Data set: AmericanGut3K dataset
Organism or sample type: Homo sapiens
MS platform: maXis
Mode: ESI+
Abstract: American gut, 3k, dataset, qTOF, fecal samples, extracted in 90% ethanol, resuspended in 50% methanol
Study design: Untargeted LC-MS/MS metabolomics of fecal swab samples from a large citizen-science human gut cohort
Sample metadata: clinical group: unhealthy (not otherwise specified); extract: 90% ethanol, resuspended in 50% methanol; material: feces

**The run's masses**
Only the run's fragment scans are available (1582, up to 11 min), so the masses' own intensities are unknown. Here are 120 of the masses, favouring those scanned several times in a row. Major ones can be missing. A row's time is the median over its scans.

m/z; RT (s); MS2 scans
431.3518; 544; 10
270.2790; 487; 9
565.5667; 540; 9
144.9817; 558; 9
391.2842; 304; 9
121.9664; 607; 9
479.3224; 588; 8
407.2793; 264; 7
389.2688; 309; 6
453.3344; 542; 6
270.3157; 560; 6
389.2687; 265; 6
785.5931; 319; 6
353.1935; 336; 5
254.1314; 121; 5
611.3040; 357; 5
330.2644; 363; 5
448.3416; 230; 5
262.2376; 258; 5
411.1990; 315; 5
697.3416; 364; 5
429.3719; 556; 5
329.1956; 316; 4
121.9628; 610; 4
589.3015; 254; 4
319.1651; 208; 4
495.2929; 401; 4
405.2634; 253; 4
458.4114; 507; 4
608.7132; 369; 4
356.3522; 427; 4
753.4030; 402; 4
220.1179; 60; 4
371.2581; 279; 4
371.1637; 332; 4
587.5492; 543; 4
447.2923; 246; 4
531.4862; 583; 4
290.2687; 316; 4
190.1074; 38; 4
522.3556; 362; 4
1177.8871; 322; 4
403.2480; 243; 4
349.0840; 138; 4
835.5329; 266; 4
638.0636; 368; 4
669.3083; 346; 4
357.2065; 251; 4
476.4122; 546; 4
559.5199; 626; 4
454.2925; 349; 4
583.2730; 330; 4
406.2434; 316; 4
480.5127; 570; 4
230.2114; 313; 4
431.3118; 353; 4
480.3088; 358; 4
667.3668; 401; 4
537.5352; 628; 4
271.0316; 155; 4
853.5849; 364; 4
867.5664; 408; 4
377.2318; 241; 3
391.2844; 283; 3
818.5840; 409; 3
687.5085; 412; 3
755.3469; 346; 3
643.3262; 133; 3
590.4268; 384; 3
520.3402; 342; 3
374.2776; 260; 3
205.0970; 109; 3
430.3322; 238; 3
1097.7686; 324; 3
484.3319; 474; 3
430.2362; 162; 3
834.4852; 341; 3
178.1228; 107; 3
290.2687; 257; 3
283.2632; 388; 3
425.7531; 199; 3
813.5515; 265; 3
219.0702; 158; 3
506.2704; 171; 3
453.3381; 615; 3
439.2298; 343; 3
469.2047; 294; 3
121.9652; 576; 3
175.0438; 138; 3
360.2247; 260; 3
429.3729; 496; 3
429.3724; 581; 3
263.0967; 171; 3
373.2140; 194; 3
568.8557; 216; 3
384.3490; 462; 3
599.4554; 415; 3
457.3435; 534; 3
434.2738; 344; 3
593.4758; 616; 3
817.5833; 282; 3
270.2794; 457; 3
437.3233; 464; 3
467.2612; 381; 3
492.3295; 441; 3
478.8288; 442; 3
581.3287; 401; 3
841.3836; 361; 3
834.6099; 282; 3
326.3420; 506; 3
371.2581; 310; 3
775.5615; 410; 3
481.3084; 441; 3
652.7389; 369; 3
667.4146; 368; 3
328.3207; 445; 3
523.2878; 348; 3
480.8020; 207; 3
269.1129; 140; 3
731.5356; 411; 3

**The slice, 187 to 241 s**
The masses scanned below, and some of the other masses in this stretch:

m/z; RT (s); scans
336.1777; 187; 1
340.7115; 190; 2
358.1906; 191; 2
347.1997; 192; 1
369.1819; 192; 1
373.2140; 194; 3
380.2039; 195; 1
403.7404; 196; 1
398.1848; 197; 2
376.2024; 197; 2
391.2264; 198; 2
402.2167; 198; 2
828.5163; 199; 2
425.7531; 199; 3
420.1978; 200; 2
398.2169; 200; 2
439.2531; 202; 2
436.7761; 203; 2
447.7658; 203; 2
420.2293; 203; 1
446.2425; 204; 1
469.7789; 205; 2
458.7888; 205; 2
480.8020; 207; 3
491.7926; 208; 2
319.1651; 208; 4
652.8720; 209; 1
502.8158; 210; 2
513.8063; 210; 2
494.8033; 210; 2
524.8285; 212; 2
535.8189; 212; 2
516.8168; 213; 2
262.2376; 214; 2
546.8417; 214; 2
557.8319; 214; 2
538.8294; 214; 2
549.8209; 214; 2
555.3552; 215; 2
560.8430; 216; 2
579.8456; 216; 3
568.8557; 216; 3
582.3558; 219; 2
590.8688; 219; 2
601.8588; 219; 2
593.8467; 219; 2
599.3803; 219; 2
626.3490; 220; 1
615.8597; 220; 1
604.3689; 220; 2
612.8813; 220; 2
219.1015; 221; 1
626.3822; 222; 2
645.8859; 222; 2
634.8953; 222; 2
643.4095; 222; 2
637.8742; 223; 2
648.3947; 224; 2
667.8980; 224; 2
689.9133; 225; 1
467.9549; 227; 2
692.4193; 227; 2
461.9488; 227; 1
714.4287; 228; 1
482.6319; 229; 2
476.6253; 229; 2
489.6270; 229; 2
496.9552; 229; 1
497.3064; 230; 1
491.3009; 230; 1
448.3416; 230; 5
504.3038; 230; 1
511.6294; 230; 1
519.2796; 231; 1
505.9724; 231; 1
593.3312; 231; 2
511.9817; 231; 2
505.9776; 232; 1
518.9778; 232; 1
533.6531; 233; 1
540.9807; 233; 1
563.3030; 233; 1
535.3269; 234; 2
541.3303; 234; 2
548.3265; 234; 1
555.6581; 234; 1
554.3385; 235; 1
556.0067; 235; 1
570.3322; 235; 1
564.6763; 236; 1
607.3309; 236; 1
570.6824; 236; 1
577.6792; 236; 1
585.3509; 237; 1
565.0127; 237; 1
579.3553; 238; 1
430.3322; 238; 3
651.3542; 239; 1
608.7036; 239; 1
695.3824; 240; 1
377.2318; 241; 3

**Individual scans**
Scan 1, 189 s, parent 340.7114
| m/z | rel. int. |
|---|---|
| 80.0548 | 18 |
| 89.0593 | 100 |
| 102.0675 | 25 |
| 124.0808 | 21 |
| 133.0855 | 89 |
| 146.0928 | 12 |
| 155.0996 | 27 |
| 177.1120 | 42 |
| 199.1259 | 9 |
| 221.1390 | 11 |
Fragments with one fitting formula: 89.0593 C4H9O2+. Possible markers: 89.0593 (polyethylene glycol unit). No formula scored well. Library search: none.

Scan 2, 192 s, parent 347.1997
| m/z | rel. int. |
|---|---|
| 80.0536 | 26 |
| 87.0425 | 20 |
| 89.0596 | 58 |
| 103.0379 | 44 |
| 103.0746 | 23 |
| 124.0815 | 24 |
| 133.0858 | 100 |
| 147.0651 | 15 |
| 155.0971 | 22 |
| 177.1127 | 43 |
Reads as magnesium adduct ion (MgC18H31N2OS+). Estimated probability 0.64.

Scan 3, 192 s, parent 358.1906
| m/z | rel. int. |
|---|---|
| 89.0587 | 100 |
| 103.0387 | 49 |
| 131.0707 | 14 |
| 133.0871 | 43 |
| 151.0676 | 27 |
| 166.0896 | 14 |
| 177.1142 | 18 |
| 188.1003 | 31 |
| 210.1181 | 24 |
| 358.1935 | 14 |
Fragments with one fitting formula: 131.0707 C6H11O3+, 103.0387 C4H7O3+, 89.0587 C4H9O2+. Possible markers: 89.0587 (polyethylene glycol unit). No formula scored well. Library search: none.

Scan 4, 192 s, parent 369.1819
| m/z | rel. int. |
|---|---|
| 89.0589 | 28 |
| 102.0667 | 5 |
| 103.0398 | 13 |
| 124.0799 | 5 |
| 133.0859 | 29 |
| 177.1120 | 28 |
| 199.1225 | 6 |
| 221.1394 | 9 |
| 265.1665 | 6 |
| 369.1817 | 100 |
Ion C21H25N2O4+, likely [M+H]+ of C21H24N2O4; structure open. A better scan would help confirm this. Estimated probability 0.70.
Annotated peaks:
- m/z 199.1225 C13H15N2+
- m/z 369.1817 precursor

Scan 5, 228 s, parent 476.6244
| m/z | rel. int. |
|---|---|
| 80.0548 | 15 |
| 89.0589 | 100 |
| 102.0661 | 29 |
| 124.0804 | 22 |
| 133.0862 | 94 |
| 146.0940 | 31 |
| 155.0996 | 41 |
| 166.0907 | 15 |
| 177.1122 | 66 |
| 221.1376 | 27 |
Fragments with one fitting formula: 133.0862 C6H13O3+, 89.0589 C4H9O2+. Possible markers: 133.0862 (polyethylene glycol unit), 89.0589 (polyethylene glycol unit). No formula scored well. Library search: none.

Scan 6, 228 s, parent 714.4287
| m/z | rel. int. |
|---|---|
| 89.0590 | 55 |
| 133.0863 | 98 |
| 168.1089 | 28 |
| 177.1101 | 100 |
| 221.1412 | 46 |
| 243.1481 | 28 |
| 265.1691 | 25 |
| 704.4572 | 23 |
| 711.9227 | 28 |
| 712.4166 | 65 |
Fragments with one fitting formula: 133.0863 C6H13O3+, 89.0590 C4H9O2+. Possible markers: 133.0863 (polyethylene glycol unit), 89.0590 (polyethylene glycol unit). No formula scored well. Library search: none.

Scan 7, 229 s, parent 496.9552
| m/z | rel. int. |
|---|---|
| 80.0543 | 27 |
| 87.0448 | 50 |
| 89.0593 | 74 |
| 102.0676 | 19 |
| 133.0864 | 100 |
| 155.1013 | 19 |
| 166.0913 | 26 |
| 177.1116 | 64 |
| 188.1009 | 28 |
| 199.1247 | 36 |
Fragments with one fitting formula: 133.0864 C6H13O3+, 89.0593 C4H9O2+. Possible markers: 133.0864 (polyethylene glycol unit), 89.0593 (polyethylene glycol unit). No formula scored well. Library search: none.

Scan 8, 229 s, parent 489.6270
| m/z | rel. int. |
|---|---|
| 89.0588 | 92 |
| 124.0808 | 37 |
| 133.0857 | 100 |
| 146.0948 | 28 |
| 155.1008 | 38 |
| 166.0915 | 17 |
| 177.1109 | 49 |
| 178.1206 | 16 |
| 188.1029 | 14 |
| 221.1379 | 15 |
Fragments with one fitting formula: 133.0857 C6H13O3+, 89.0588 C4H9O2+. Possible markers: 133.0857 (polyethylene glycol unit), 89.0588 (polyethylene glycol unit). No formula scored well. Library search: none.

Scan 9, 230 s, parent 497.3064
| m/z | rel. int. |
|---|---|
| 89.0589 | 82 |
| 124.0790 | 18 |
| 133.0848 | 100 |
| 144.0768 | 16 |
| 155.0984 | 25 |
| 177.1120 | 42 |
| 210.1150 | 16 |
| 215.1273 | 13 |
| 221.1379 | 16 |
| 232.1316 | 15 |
Fragments with one fitting formula: 89.0589 C4H9O2+. Possible markers: 89.0589 (polyethylene glycol unit). No formula scored well. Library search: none.

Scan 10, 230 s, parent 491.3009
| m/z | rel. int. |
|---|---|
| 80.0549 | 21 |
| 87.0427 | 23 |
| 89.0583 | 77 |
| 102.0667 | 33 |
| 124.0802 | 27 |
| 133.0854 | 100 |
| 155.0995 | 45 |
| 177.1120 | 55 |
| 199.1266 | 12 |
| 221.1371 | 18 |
Ion formula probably C28H43O7+. A better scan would help confirm this.

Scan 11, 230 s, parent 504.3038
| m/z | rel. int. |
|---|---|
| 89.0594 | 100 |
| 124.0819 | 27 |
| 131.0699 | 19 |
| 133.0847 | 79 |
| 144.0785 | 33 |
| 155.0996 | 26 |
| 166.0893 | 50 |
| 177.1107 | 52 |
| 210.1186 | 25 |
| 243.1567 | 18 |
Ion formula probably C21H46NO12+. A better scan would help confirm this.

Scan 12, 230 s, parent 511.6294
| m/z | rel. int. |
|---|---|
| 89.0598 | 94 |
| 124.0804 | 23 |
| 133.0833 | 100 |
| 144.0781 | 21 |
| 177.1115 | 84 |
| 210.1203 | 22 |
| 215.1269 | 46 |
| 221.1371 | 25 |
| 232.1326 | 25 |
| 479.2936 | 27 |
Fragments with one fitting formula: 89.0598 C4H9O2+. Possible markers: 89.0598 (polyethylene glycol unit). No formula scored well. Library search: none.

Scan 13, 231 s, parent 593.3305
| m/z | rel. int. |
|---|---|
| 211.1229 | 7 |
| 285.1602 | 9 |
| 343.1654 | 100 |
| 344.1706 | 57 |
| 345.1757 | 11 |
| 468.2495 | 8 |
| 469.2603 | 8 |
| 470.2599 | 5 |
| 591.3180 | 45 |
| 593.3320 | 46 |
Ion C33H45N4O6+, likely [M+H]+ of C33H44N4O6; structure open. Estimated probability 0.85. Likely class: Tetrapyrroles and derivatives.
Chance of each structure for C33H44N4O6 [M+H]+:
- CCC1=C(C)C(=O)NC1CC1=NC(=Cc2[nH]c(CC3NC(=O)C(CC)C3C)c(C)c2CCC(=O)O)C(CCC(=O)O)=C1C (in silico) 0.12
- CCC=C(C)C(Cc1[nH]c(C=C2N=C(CC3NC(=O)C(C)=C3CC)C(C)=C2CCC(=O)O)c(CCC(=O)O)c1C)NC=O 0.04
- not listed 0.84
Annotated peaks:
- m/z 211.1229 C14H15N2+
- m/z 285.1602 C17H21N2O2+
- m/z 343.1654 C19H23N2O4+
- m/z 344.1706 C19H24N2O4+•
- m/z 468.2495 C26H34N3O5+
- m/z 593.3320 precursor

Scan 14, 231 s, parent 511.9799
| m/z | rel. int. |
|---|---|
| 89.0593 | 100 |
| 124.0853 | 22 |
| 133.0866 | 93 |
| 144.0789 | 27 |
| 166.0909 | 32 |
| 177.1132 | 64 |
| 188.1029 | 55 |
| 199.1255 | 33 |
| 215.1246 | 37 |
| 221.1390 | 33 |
Fragments with one fitting formula: 89.0593 C4H9O2+. Possible markers: 89.0593 (polyethylene glycol unit). No formula scored well. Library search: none.

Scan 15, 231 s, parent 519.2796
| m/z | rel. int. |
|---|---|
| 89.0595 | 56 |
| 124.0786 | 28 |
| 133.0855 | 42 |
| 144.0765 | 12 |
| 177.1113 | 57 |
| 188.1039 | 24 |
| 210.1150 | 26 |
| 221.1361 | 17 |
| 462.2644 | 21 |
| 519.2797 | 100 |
Ion formula probably C25H43O11+. A better scan would help confirm this.

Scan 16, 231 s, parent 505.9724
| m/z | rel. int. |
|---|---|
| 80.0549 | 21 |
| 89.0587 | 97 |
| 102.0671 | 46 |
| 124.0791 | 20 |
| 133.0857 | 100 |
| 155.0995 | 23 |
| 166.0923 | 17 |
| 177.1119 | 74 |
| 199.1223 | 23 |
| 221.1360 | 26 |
Fragments with one fitting formula: 133.0857 C6H13O3+, 89.0587 C4H9O2+. Possible markers: 133.0857 (polyethylene glycol unit), 89.0587 (polyethylene glycol unit). No formula scored well. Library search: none.

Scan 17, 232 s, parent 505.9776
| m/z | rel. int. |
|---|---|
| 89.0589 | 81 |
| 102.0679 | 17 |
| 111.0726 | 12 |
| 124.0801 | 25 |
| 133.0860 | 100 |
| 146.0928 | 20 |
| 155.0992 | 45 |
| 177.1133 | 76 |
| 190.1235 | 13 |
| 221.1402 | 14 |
Fragments with one fitting formula: 133.0860 C6H13O3+, 89.0589 C4H9O2+. Possible markers: 133.0860 (polyethylene glycol unit), 89.0589 (polyethylene glycol unit). No formula scored well. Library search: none.

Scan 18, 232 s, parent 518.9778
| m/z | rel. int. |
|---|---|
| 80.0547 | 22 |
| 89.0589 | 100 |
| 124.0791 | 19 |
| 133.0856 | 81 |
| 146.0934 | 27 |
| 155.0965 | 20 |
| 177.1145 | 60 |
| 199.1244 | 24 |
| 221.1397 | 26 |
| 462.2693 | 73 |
Fragments with one fitting formula: 133.0856 C6H13O3+, 89.0589 C4H9O2+. Possible markers: 133.0856 (polyethylene glycol unit), 89.0589 (polyethylene glycol unit). No formula scored well. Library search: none.

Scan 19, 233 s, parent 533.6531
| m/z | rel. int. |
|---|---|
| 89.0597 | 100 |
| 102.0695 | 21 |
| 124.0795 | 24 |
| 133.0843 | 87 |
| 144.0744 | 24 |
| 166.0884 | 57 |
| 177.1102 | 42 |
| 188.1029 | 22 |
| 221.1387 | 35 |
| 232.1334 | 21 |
Fragments with one fitting formula: 89.0597 C4H9O2+. Possible markers: 89.0597 (polyethylene glycol unit). No formula scored well. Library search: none.

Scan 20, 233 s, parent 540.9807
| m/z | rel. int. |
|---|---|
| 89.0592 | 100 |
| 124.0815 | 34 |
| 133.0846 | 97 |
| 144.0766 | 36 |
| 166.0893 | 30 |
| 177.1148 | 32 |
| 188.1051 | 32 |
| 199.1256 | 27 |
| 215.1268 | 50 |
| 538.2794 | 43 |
Fragments with one fitting formula: 89.0592 C4H9O2+. Possible markers: 89.0592 (polyethylene glycol unit). No formula scored well. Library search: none.

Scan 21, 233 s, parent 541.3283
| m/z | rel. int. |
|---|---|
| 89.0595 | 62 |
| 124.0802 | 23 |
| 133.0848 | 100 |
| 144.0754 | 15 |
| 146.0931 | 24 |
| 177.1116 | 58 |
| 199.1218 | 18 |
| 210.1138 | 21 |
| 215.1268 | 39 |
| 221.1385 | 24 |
Fragments with one fitting formula: 89.0595 C4H9O2+. Possible markers: 89.0595 (polyethylene glycol unit). No formula scored well. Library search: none.

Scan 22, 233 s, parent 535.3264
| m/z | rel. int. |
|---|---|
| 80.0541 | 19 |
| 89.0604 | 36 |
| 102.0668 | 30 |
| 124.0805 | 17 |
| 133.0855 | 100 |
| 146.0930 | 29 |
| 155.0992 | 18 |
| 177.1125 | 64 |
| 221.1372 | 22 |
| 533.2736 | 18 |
Ion formula probably C30H47O8+. A better scan would help confirm this. Estimated probability 0.79.

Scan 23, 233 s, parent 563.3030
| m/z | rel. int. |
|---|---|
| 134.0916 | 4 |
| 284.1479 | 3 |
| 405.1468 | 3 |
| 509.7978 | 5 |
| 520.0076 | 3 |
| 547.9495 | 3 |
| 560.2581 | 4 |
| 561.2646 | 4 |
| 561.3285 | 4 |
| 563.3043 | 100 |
Ion formula probably C27H47O12+. A better scan would help confirm this.

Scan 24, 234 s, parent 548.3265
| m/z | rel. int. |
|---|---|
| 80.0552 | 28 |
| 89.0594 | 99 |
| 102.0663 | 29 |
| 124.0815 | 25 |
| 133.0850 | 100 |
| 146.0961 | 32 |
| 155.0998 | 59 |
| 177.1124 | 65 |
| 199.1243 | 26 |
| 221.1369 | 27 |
Ion formula probably C23H50NO13+. A better scan would help confirm this. Estimated probability 0.73.
Annotated peaks:
- m/z 89.0594 C4H9O2+
- m/z 133.0850 C6H13O3+
- m/z 177.1124 C8H17O4+
- m/z 221.1369 C10H21O5+

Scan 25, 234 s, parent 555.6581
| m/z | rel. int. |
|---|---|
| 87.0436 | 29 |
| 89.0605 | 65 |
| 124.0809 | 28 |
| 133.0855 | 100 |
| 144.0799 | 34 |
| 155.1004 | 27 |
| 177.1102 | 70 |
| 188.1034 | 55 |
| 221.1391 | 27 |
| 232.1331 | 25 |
Fragments with one fitting formula: 144.0799 C10H10N+, 87.0436 C4H7O2+. No formula scored well. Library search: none.

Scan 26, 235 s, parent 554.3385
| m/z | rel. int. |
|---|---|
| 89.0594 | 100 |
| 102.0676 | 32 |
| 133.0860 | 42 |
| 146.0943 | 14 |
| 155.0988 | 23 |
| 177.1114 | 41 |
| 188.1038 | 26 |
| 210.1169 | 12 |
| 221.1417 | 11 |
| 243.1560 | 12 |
Fragments with one fitting formula: 133.0860 C6H13O3+, 89.0594 C4H9O2+. Possible markers: 133.0860 (polyethylene glycol unit), 89.0594 (polyethylene glycol unit). No formula scored well. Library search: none.

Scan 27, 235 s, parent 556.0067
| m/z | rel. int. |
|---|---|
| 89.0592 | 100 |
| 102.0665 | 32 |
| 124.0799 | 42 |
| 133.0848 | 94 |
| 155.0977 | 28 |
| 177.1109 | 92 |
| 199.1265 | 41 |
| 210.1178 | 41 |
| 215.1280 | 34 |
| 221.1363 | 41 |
Fragments with one fitting formula: 89.0592 C4H9O2+. Possible markers: 89.0592 (polyethylene glycol unit). No formula scored well. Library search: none.

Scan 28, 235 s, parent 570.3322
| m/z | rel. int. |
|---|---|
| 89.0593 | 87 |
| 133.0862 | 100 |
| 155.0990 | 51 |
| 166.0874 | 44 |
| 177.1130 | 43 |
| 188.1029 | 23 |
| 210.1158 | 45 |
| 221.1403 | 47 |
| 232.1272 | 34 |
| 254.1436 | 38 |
Fragments with one fitting formula: 133.0862 C6H13O3+, 89.0593 C4H9O2+. Possible markers: 133.0862 (polyethylene glycol unit), 89.0593 (polyethylene glycol unit). No formula scored well. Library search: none.

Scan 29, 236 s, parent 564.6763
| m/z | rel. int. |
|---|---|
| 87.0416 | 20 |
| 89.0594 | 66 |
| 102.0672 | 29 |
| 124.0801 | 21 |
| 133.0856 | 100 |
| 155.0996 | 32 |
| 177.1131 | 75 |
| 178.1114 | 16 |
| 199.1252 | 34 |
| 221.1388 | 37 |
Fragments with one fitting formula: 133.0856 C6H13O3+, 89.0594 C4H9O2+. Possible markers: 133.0856 (polyethylene glycol unit), 89.0594 (polyethylene glycol unit). No formula scored well. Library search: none.

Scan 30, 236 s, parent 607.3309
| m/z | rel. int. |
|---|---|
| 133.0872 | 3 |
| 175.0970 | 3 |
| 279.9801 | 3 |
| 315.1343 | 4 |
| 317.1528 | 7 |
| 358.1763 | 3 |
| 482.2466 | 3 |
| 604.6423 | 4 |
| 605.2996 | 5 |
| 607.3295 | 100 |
Ion formula C29H51O13+; adduct and structure open. A better scan would help confirm this.

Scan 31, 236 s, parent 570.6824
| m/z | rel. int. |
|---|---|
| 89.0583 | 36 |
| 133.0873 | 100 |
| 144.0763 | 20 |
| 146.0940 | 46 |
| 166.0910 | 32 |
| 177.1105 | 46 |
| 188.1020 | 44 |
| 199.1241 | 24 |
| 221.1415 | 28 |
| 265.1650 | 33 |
Fragments with one fitting formula: 144.0763 C5H10N3O2+. No formula scored well. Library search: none.

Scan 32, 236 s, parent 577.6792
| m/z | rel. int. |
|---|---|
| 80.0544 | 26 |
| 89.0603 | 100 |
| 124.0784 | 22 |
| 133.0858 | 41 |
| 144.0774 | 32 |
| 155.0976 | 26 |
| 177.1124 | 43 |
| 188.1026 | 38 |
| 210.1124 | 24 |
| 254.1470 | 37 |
Fragments with one fitting formula: 133.0858 C6H13O3+, 89.0603 C4H9O2+. Possible markers: 133.0858 (polyethylene glycol unit), 89.0603 (polyethylene glycol unit). No formula scored well. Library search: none.

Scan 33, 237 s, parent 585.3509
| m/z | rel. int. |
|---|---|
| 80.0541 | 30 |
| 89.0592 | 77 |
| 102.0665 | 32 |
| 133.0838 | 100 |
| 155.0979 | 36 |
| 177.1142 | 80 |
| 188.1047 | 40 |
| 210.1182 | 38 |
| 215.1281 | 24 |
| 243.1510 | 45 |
Ion formula probably C27H53O13+. A better scan would help confirm this. Much of the strong signal is not assigned to this ion.

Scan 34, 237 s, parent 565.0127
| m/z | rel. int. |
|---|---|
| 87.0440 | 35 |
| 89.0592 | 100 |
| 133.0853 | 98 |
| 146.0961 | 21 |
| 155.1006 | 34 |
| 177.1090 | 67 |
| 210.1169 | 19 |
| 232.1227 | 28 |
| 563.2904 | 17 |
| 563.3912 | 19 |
Fragments with one fitting formula: 146.0961 C10H12N+, 89.0592 C4H9O2+, 87.0440 C4H7O2+. Possible markers: 89.0592 (polyethylene glycol unit). No formula scored well. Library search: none.

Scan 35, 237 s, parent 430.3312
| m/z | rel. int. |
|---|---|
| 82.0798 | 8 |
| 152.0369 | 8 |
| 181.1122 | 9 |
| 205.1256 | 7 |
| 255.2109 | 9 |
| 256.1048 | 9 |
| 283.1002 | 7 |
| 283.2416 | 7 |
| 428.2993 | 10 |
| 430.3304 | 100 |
Ion formula probably C27H44NO3+.

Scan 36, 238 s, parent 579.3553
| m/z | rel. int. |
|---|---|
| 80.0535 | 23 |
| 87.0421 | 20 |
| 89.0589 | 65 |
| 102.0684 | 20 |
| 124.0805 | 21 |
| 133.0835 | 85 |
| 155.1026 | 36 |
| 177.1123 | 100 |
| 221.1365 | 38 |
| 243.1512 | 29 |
Ion formula probably C32H51O9+. A better scan would help confirm this. Much of the strong signal is not assigned to this ion.

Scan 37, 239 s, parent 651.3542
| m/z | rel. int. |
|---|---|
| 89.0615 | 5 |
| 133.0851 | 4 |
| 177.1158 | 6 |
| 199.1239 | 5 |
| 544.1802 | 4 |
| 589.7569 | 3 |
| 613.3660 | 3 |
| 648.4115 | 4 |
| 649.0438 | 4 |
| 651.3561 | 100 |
Ion formula probably C29H56NaO14+. Another ion of the same compound would help confirm this.

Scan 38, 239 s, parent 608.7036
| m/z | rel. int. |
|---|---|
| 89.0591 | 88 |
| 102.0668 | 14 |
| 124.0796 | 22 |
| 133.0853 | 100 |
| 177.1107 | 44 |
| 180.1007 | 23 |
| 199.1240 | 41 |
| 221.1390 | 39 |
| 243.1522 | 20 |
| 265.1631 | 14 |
Fragments with one fitting formula: 89.0591 C4H9O2+. Possible markers: 89.0591 (polyethylene glycol unit). No formula scored well. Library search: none.

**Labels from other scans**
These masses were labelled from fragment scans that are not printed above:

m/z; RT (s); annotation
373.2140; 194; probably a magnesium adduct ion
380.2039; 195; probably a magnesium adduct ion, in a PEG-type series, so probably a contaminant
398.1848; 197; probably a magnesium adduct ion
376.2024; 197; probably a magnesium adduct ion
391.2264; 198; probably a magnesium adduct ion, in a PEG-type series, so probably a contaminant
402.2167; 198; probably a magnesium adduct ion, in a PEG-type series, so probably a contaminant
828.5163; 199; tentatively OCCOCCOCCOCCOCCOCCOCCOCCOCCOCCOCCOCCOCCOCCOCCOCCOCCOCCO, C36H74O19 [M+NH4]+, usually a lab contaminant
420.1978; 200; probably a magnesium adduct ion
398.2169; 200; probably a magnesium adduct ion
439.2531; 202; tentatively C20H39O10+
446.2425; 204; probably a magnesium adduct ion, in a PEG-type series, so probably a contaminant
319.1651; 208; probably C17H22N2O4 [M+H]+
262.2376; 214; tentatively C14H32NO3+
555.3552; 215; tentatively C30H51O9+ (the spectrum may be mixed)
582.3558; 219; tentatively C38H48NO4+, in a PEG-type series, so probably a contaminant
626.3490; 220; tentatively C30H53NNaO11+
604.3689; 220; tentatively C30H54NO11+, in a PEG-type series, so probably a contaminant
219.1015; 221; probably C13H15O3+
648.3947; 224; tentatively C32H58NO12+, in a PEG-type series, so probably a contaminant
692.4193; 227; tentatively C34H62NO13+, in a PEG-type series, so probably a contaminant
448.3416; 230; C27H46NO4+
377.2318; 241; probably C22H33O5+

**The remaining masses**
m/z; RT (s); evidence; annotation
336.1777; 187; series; likely an ethoxylated polymer, one of a series with steps of C2H4O
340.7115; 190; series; likely an ethoxylated polymer, one of a series with steps of C2H4O
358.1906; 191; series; likely an ethoxylated polymer, one of a series with steps of C2H4O
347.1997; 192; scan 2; probably a magnesium adduct ion, in a PEG-type series, so probably a contaminant
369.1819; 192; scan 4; probably C21H24N2O4 [M+H]+
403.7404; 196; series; likely an ethoxylated polymer, one of a series with steps of C2H4O
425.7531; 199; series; likely an ethoxylated polymer, one of a series with steps of C2H4O
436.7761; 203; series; likely an ethoxylated polymer, one of a series with steps of C2H4O
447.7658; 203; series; likely an ethoxylated polymer, one of a series with steps of C2H4O
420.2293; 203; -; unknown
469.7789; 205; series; likely an ethoxylated polymer, one of a series with steps of C2H4O
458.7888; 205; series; likely an ethoxylated polymer, one of a series with steps of C2H4O
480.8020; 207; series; likely an ethoxylated polymer, one of a series with steps of C2H4O
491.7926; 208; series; likely an ethoxylated polymer, one of a series with steps of C2H4O
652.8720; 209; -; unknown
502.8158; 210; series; likely an ethoxylated polymer, one of a series with steps of C2H4O
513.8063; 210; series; likely an ethoxylated polymer, one of a series with steps of C2H4O
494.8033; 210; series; likely an ethoxylated polymer, one of a series with steps of C2H4O
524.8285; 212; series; likely an ethoxylated polymer, one of a series with steps of C2H4O
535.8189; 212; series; likely an ethoxylated polymer, one of a series with steps of C2H4O
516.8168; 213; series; likely an ethoxylated polymer, one of a series with steps of C2H4O
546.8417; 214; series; likely an ethoxylated polymer, one of a series with steps of C2H4O
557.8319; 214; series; likely an ethoxylated polymer, one of a series with steps of C2H4O
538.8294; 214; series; likely an ethoxylated polymer, one of a series with steps of C2H4O
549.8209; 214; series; likely an ethoxylated polymer, one of a series with steps of C2H4O
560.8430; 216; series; likely an ethoxylated polymer, one of a series with steps of C2H4O
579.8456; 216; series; likely an ethoxylated polymer, one of a series with steps of C2H4O
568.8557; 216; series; likely an ethoxylated polymer, one of a series with steps of C2H4O
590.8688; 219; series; likely an ethoxylated polymer, one of a series with steps of C2H4O
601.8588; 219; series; likely an ethoxylated polymer, one of a series with steps of C2H4O
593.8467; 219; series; likely an ethoxylated polymer, one of a series with steps of C2H4O
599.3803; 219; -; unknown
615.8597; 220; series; likely an ethoxylated polymer, one of a series with steps of C2H4O
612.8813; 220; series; likely an ethoxylated polymer, one of a series with steps of C2H4O
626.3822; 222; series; likely an ethoxylated polymer, one of a series with steps of C2H4O
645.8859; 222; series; likely an ethoxylated polymer, one of a series with steps of C2H4O
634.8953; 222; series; likely an ethoxylated polymer, one of a series with steps of C2H4O
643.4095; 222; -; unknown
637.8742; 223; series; likely an ethoxylated polymer, one of a series with steps of C2H4O
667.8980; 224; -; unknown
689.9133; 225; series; likely an ethoxylated polymer, one of a series with steps of C2H4O
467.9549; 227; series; likely an ethoxylated polymer, one of a series with steps of C2H4O
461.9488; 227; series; likely an ethoxylated polymer, one of a series with steps of C2H4O
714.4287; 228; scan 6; unknown
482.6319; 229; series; likely an ethoxylated polymer, one of a series with steps of C2H4O
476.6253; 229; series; likely an ethoxylated polymer, one of a series with steps of C2H4O
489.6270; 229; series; likely an ethoxylated polymer, one of a series with steps of C2H4O
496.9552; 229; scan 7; unknown
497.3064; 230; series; likely an ethoxylated polymer, one of a series with steps of C2H4O
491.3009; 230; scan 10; tentatively C28H43O7+, in a PEG-type series, so probably a contaminant
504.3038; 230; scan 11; tentatively C21H46NO12+, in a PEG-type series, so probably a contaminant
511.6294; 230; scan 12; unknown
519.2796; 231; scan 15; tentatively C25H43O11+
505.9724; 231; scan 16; unknown
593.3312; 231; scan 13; probably C33H44N4O6 [M+H]+
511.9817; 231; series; likely an ethoxylated polymer, one of a series with steps of C2H4O
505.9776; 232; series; likely an ethoxylated polymer, one of a series with steps of C2H4O
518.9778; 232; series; likely an ethoxylated polymer, one of a series with steps of C2H4O
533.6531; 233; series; likely an ethoxylated polymer, one of a series with steps of C2H4O
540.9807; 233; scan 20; unknown
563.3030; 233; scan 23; tentatively C27H47O12+
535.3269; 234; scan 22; tentatively C30H47O8+, in a PEG-type series, so probably a contaminant
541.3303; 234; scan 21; unknown
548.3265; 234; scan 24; tentatively C23H50NO13+, in a PEG-type series, so probably a contaminant
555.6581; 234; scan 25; unknown
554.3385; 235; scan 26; unknown
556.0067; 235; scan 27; unknown
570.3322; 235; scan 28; unknown
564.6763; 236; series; likely an ethoxylated polymer, one of a series with steps of C2H4O
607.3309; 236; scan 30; probably C29H51O13+
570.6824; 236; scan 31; unknown
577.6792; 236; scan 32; unknown
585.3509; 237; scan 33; tentatively C27H53O13+ (the spectrum may be mixed)
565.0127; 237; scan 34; unknown
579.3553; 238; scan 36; tentatively C32H51O9+ (the spectrum may be mixed)
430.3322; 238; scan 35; tentatively C27H44NO3+
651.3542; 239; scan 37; tentatively C29H56NaO14+
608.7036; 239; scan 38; unknown
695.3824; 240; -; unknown